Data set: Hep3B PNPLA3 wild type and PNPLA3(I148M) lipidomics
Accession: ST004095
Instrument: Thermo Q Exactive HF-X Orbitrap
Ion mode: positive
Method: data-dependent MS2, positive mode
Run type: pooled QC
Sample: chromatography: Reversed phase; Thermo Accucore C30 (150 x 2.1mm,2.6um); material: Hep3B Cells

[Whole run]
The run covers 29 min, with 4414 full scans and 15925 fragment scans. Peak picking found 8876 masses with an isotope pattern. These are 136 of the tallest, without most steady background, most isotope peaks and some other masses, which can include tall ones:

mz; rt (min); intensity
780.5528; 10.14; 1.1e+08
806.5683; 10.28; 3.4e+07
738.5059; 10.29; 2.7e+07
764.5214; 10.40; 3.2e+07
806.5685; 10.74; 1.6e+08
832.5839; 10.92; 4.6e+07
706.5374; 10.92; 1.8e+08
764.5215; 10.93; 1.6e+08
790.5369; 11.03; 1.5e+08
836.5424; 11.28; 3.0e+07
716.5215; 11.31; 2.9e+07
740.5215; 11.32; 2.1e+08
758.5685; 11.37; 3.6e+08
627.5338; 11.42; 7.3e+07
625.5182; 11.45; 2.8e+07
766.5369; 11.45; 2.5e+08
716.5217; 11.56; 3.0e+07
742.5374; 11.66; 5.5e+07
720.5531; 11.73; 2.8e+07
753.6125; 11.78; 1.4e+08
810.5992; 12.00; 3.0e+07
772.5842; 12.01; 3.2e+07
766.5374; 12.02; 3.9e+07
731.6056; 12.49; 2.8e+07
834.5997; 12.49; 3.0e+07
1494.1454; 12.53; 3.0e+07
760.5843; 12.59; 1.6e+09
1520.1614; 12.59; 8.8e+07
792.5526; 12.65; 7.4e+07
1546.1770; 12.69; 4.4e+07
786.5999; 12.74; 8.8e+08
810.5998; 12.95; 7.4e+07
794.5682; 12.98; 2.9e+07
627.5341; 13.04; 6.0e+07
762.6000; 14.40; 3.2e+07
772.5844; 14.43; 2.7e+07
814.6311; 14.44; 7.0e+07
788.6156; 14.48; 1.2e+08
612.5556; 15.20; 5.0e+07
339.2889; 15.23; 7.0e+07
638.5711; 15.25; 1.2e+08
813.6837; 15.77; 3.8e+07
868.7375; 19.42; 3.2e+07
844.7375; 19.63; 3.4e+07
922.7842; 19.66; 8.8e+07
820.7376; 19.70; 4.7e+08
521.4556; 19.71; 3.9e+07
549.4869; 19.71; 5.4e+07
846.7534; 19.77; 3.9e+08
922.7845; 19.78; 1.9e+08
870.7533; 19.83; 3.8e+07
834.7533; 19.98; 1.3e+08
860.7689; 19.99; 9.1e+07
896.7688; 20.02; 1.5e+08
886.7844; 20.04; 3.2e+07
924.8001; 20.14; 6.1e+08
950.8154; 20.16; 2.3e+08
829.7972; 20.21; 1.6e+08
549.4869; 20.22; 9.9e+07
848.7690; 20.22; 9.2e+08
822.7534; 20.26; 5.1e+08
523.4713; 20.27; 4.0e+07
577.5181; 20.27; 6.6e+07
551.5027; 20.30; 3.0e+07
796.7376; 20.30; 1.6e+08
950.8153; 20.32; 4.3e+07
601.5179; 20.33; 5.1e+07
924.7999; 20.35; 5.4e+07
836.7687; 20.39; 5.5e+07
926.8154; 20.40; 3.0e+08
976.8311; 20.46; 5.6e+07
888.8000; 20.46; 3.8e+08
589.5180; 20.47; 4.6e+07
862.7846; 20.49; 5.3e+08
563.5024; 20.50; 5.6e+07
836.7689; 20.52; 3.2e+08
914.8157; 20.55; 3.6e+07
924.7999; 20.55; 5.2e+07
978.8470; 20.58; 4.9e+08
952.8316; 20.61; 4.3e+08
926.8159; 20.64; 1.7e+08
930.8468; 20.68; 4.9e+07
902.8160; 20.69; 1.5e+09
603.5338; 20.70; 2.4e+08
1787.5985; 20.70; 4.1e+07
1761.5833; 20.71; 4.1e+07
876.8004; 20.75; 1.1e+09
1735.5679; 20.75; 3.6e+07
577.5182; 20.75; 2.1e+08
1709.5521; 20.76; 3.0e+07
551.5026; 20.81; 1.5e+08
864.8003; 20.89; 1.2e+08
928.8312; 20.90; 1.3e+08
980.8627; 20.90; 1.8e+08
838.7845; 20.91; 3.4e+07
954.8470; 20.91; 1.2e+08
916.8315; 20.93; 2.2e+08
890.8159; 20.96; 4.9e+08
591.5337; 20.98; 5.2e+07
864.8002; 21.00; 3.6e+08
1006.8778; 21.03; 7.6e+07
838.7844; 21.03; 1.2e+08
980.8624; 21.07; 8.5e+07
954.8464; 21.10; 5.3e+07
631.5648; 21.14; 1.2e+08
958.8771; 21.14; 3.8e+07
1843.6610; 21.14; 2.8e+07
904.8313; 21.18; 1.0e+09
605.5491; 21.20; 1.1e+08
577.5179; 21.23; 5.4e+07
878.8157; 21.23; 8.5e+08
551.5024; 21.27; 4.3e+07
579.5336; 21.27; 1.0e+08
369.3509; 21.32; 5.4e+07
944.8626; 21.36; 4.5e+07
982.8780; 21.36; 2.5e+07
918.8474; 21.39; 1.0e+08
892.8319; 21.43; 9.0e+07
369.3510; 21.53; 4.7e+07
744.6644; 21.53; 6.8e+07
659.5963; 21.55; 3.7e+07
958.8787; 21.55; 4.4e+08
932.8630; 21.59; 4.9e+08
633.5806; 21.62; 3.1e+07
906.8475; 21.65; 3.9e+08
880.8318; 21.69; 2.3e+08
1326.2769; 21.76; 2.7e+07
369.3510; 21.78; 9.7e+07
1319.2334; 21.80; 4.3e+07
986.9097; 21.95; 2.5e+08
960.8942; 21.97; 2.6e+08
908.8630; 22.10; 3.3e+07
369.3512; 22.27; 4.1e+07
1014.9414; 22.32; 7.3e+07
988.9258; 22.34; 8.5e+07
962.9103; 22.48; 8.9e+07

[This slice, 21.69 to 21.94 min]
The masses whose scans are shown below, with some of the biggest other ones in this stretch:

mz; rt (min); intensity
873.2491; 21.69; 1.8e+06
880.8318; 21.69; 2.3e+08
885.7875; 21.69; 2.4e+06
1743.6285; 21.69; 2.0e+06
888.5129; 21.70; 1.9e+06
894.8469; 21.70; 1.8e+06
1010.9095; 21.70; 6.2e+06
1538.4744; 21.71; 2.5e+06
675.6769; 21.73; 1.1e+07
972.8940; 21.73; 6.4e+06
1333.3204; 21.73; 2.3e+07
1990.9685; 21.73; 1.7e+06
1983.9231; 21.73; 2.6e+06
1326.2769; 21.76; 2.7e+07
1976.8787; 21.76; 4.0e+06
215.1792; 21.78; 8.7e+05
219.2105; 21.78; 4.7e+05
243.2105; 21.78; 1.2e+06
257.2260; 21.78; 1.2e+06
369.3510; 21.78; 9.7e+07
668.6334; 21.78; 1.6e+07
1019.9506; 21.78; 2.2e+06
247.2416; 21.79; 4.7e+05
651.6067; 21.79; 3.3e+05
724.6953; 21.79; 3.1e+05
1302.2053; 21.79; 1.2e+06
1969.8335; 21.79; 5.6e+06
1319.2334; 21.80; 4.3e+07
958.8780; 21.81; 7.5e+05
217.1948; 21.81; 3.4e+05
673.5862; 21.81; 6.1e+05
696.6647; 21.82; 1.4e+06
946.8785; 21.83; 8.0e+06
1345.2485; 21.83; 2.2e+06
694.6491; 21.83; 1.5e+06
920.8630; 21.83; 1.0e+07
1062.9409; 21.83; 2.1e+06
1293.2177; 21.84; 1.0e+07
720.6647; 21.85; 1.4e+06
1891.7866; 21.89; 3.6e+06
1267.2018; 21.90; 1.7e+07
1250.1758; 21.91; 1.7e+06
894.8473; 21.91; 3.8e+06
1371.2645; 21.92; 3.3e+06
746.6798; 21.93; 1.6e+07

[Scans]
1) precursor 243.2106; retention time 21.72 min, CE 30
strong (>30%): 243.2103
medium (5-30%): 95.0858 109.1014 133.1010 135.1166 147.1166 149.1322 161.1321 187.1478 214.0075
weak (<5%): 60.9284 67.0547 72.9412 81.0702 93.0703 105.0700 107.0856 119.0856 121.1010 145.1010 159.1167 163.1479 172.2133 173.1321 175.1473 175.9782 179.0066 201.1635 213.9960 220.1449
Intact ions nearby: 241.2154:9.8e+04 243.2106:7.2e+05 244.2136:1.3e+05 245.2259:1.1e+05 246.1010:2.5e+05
Fragments: 161.1321 C12H17+, 147.1166 C11H15+, 135.1166 C10H15+, 95.0858 C7H11+. Composition C18H27+; not identified further. (p = 1.00)

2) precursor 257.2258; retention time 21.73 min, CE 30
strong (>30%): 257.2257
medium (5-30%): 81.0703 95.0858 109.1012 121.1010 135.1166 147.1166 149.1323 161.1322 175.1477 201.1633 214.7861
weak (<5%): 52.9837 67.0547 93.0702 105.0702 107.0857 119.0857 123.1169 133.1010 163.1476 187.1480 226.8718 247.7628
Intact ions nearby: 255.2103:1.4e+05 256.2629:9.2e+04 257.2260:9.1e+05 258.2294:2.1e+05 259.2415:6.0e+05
Composition C19H29+; not identified further. (p = 1.00).
Structure candidates, most likely first:
- Androstane-3,17-diol, CC12CCC3C(CCC4CC(O)CCC43C)C1CCC2O as [M+H-2H2O]+ 14%
- CC12CCCC1C1CC=C3CC(O)CCC3(C)C1CC2 as [M+H-H2O]+ 9%
- CC12CCCC=C1CCC1C2CCC2(C)C(O)CCC12 as [M+H-H2O]+ 9%
- none of these 68%

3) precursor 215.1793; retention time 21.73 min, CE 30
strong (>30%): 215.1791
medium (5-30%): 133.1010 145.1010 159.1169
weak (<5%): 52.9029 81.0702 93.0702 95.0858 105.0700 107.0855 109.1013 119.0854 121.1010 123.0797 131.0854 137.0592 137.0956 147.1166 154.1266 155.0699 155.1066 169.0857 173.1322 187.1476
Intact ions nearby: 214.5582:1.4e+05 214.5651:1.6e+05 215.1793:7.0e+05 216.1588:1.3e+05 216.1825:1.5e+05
Composition C16H23+; not identified further. (p = 1.00)

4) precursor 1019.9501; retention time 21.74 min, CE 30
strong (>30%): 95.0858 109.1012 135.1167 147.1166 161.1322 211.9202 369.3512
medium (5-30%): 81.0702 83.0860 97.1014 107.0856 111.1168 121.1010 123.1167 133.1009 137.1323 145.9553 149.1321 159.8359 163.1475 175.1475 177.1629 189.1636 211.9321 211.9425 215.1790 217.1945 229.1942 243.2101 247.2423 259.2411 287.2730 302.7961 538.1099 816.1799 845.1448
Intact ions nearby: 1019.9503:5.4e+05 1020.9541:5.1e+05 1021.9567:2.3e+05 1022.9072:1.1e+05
No confident match or formula.

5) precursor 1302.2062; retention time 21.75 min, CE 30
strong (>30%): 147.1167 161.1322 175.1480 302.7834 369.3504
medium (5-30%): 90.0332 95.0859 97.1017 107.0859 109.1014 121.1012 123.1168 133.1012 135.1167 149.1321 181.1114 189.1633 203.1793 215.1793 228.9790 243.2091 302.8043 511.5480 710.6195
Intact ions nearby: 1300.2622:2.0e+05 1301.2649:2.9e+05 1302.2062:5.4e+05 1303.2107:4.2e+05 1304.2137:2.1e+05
Ion formula probably C90H157O4+. Another ion of the same compound would help confirm this. (p = 0.76)

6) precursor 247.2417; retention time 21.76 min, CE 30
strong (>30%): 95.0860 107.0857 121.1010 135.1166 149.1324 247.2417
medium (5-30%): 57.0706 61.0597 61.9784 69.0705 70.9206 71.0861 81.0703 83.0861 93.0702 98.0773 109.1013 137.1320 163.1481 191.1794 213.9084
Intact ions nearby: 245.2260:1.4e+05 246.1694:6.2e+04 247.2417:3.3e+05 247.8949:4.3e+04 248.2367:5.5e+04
Assigned product ions: 149.1324 C11H17+, 135.1166 C10H15+, 121.1010 C9H13+, 107.0857 C8H11+, 95.0860 C7H11+, 81.0703 C6H9+. Composition C18H31+; not identified further. (p = 1.00)

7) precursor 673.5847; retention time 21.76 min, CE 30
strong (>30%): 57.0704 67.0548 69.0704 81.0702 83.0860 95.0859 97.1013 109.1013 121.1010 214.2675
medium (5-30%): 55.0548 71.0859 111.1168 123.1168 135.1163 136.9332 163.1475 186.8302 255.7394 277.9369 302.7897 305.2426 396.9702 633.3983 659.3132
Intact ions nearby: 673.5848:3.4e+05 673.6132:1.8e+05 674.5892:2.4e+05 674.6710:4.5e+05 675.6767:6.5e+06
Not annotated.

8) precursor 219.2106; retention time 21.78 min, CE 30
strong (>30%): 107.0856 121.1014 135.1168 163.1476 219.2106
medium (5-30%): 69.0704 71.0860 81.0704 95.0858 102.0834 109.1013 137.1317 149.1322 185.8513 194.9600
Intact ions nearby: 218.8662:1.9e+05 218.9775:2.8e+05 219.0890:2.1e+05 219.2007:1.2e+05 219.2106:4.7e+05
Fragments: 121.1014 C9H13+, 107.0856 C8H11+. Composition C16H27+; not identified further. (p = 1.00)

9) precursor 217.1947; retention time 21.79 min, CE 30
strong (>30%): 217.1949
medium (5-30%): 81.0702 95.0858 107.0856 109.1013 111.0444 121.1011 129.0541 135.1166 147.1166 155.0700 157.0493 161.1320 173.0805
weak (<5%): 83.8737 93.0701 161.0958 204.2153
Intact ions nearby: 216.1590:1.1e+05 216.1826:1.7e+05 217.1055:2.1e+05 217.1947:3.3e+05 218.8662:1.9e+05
Composition C16H25+; not identified further. (p = 0.92)

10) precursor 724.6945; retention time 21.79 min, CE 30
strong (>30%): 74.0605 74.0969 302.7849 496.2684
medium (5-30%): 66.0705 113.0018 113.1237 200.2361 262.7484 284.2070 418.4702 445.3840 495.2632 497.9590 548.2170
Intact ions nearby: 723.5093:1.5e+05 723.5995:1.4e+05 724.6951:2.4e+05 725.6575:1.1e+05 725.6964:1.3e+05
No annotation.

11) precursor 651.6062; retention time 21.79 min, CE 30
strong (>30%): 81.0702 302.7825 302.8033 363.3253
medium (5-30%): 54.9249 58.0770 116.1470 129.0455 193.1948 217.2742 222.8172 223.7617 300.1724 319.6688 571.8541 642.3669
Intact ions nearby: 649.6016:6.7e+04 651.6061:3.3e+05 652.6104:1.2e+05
Tentatively the lipid CE 18:1 (C45H78O2, [M+H]+). Some main peaks are unassigned, so the spectrum may be mixed.

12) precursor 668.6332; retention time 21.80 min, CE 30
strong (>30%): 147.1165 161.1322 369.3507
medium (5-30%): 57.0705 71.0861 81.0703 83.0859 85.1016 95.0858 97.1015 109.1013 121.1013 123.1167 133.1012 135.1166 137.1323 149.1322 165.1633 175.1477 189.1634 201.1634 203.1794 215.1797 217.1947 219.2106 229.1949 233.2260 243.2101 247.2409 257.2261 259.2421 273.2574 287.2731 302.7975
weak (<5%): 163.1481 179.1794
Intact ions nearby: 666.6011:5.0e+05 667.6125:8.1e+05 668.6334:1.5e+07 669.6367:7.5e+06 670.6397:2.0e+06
Fragments are those of a cholesteryl ester. Mass fits CE 18:1, C45H78O2, as [M+NH4]+.

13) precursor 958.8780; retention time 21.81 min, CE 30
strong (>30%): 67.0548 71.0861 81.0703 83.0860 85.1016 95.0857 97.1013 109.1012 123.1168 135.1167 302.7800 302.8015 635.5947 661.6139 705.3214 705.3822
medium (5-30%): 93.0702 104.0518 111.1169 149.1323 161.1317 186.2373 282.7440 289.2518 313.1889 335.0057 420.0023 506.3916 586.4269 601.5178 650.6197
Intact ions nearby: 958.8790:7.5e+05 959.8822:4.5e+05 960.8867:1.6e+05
Fragments: 109.1012 C8H13+, 95.0857 C7H11+, 81.0703 C6H9+. Composition C61H116NO6+; not identified further. (p = 0.97)

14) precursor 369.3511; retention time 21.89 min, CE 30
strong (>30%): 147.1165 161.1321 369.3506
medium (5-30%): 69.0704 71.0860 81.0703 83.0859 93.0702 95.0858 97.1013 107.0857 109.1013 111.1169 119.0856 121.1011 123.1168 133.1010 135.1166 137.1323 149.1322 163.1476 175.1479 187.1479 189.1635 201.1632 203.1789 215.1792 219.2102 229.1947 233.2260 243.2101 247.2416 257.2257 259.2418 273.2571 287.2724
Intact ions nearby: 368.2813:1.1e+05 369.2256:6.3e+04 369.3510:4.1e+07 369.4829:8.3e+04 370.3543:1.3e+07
Assigned ions: 161.1321 C12H17+, 147.1165 C11H15+. [M+H-H2O]+ of C27H46O; a weak lead is Cholesterol, CC(C)CCCC(C)C1CCC2C3CC=C4CC(O)CCC4(C)C3CCC12C or something close to it. (p = 0.60).
Structure candidates for C27H46O [M+H-H2O]+, most likely first:
- Cholesterol, CC(C)CCCC(C)C1CCC2C3CC=C4CC(O)CCC4(C)C3CCC12C 34%
- none of these 66%

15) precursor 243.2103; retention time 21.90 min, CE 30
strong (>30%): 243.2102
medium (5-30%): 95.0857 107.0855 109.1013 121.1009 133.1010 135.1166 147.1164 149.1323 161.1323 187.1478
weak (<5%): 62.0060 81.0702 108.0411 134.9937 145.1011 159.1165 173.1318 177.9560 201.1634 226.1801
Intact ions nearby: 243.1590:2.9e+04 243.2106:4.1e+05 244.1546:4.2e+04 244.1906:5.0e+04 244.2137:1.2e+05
Composition C18H27+; not identified further. (p = 1.00)

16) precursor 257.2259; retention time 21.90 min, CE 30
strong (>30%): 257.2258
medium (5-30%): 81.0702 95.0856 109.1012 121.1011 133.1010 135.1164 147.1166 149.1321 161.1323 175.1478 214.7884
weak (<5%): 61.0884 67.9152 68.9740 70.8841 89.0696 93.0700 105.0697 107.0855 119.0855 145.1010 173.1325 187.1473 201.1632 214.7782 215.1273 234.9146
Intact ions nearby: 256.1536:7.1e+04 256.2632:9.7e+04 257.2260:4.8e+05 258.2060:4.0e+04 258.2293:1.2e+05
Peaks explained: 175.1478 C13H19+, 161.1323 C12H17+, 147.1166 C11H15+, 135.1164 C10H15+. Composition C19H29+; not identified further. (p = 1.00).
Structure candidates, most likely first:
- Androstane-3,17-diol, CC12CCC3C(CCC4CC(O)CCC43C)C1CCC2O as [M+H-2H2O]+ 14%
- CC12CCCC1C1CC=C3CC(O)CCC3(C)C1CC2 as [M+H-H2O]+ 9%
- CC12CCCC=C1CCC1C2CCC2(C)C(O)CCC12 as [M+H-H2O]+ 9%
- none of these 68%

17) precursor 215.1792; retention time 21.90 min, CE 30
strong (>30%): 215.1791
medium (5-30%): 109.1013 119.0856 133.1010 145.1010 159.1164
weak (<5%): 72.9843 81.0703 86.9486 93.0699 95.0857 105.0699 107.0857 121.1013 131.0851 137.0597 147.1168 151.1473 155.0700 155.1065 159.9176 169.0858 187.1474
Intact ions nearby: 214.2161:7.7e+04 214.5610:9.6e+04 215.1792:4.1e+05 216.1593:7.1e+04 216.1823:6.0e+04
Appears at about the same time as scan 12, which has this ion among its fragments, so it may be a piece formed before the scan. Without that clue: Composition C16H23+; not identified further. (p = 1.00)

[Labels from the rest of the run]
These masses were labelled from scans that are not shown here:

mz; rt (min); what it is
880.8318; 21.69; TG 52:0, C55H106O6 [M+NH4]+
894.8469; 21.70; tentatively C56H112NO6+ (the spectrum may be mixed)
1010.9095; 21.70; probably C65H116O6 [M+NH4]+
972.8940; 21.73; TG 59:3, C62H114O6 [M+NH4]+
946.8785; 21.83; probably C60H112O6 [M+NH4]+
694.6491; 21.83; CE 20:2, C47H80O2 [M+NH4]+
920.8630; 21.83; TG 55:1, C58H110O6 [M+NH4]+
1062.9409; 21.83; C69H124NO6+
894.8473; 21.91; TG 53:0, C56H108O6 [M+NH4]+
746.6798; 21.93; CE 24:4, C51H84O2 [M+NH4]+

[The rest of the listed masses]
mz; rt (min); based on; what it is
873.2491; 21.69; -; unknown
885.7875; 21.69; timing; probably [M+Na]+ of the molecule that gives 880.8318 (TG 52:0)
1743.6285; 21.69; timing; probably [2M+NH4]+ of the molecule that gives 880.8318 (TG 52:0)
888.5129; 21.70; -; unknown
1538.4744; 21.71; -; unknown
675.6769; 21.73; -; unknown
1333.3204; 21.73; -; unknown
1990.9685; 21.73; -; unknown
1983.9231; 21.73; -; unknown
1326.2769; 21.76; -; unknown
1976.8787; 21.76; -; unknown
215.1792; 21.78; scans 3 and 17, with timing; C16H23+, probably an in-source fragment of the molecule that gives 668.6334 (CE 18:1)
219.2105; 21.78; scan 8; C16H27+
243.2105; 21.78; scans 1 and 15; C18H27+
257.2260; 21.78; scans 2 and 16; C19H29+
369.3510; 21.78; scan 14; tentatively Cholesterol or an isomer, C27H46O [M+H-H2O]+
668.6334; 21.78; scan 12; CE 18:1, C45H78O2 [M+NH4]+
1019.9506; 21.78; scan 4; unknown
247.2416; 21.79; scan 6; C18H31+
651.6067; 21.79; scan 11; tentatively CE 18:1, C45H78O2 [M+H]+ (the spectrum may be mixed)
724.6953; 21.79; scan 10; unknown
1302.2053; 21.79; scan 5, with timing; probably [2M+H]+ of the molecule that gives 668.6334 (CE 18:1)
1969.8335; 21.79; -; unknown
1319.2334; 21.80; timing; probably [2M+NH4]+ of the molecule that gives 668.6334 (CE 18:1)
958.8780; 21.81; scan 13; C61H116NO6+
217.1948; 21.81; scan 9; C16H25+
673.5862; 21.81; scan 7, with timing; probably [M+Na]+ of the molecule that gives 651.6067 (tentatively CE 18:1)
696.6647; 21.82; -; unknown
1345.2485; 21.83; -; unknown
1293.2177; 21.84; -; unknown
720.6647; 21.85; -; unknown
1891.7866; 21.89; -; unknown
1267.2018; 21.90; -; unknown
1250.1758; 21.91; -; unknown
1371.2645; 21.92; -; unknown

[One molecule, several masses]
- At 21.69 min, 3 masses probably come from one molecule, TG 52:0 (C55H106O6): 880.8318 [M+NH4]+, 885.7875 [M+Na]+ and 1743.6285 [2M+NH4]+.
- At 21.78 min, 4 masses probably come from one molecule, CE 18:1 (C45H78O2): 668.6334 [M+NH4]+, 1302.2053 [2M+H]+, 1319.2334 [2M+NH4]+ and 215.1792 fragment.
- At 21.79 min, 2 masses probably come from one molecule, tentatively CE 18:1 (C45H78O2): 651.6067 [M+H]+ and 673.5862 [M+Na]+.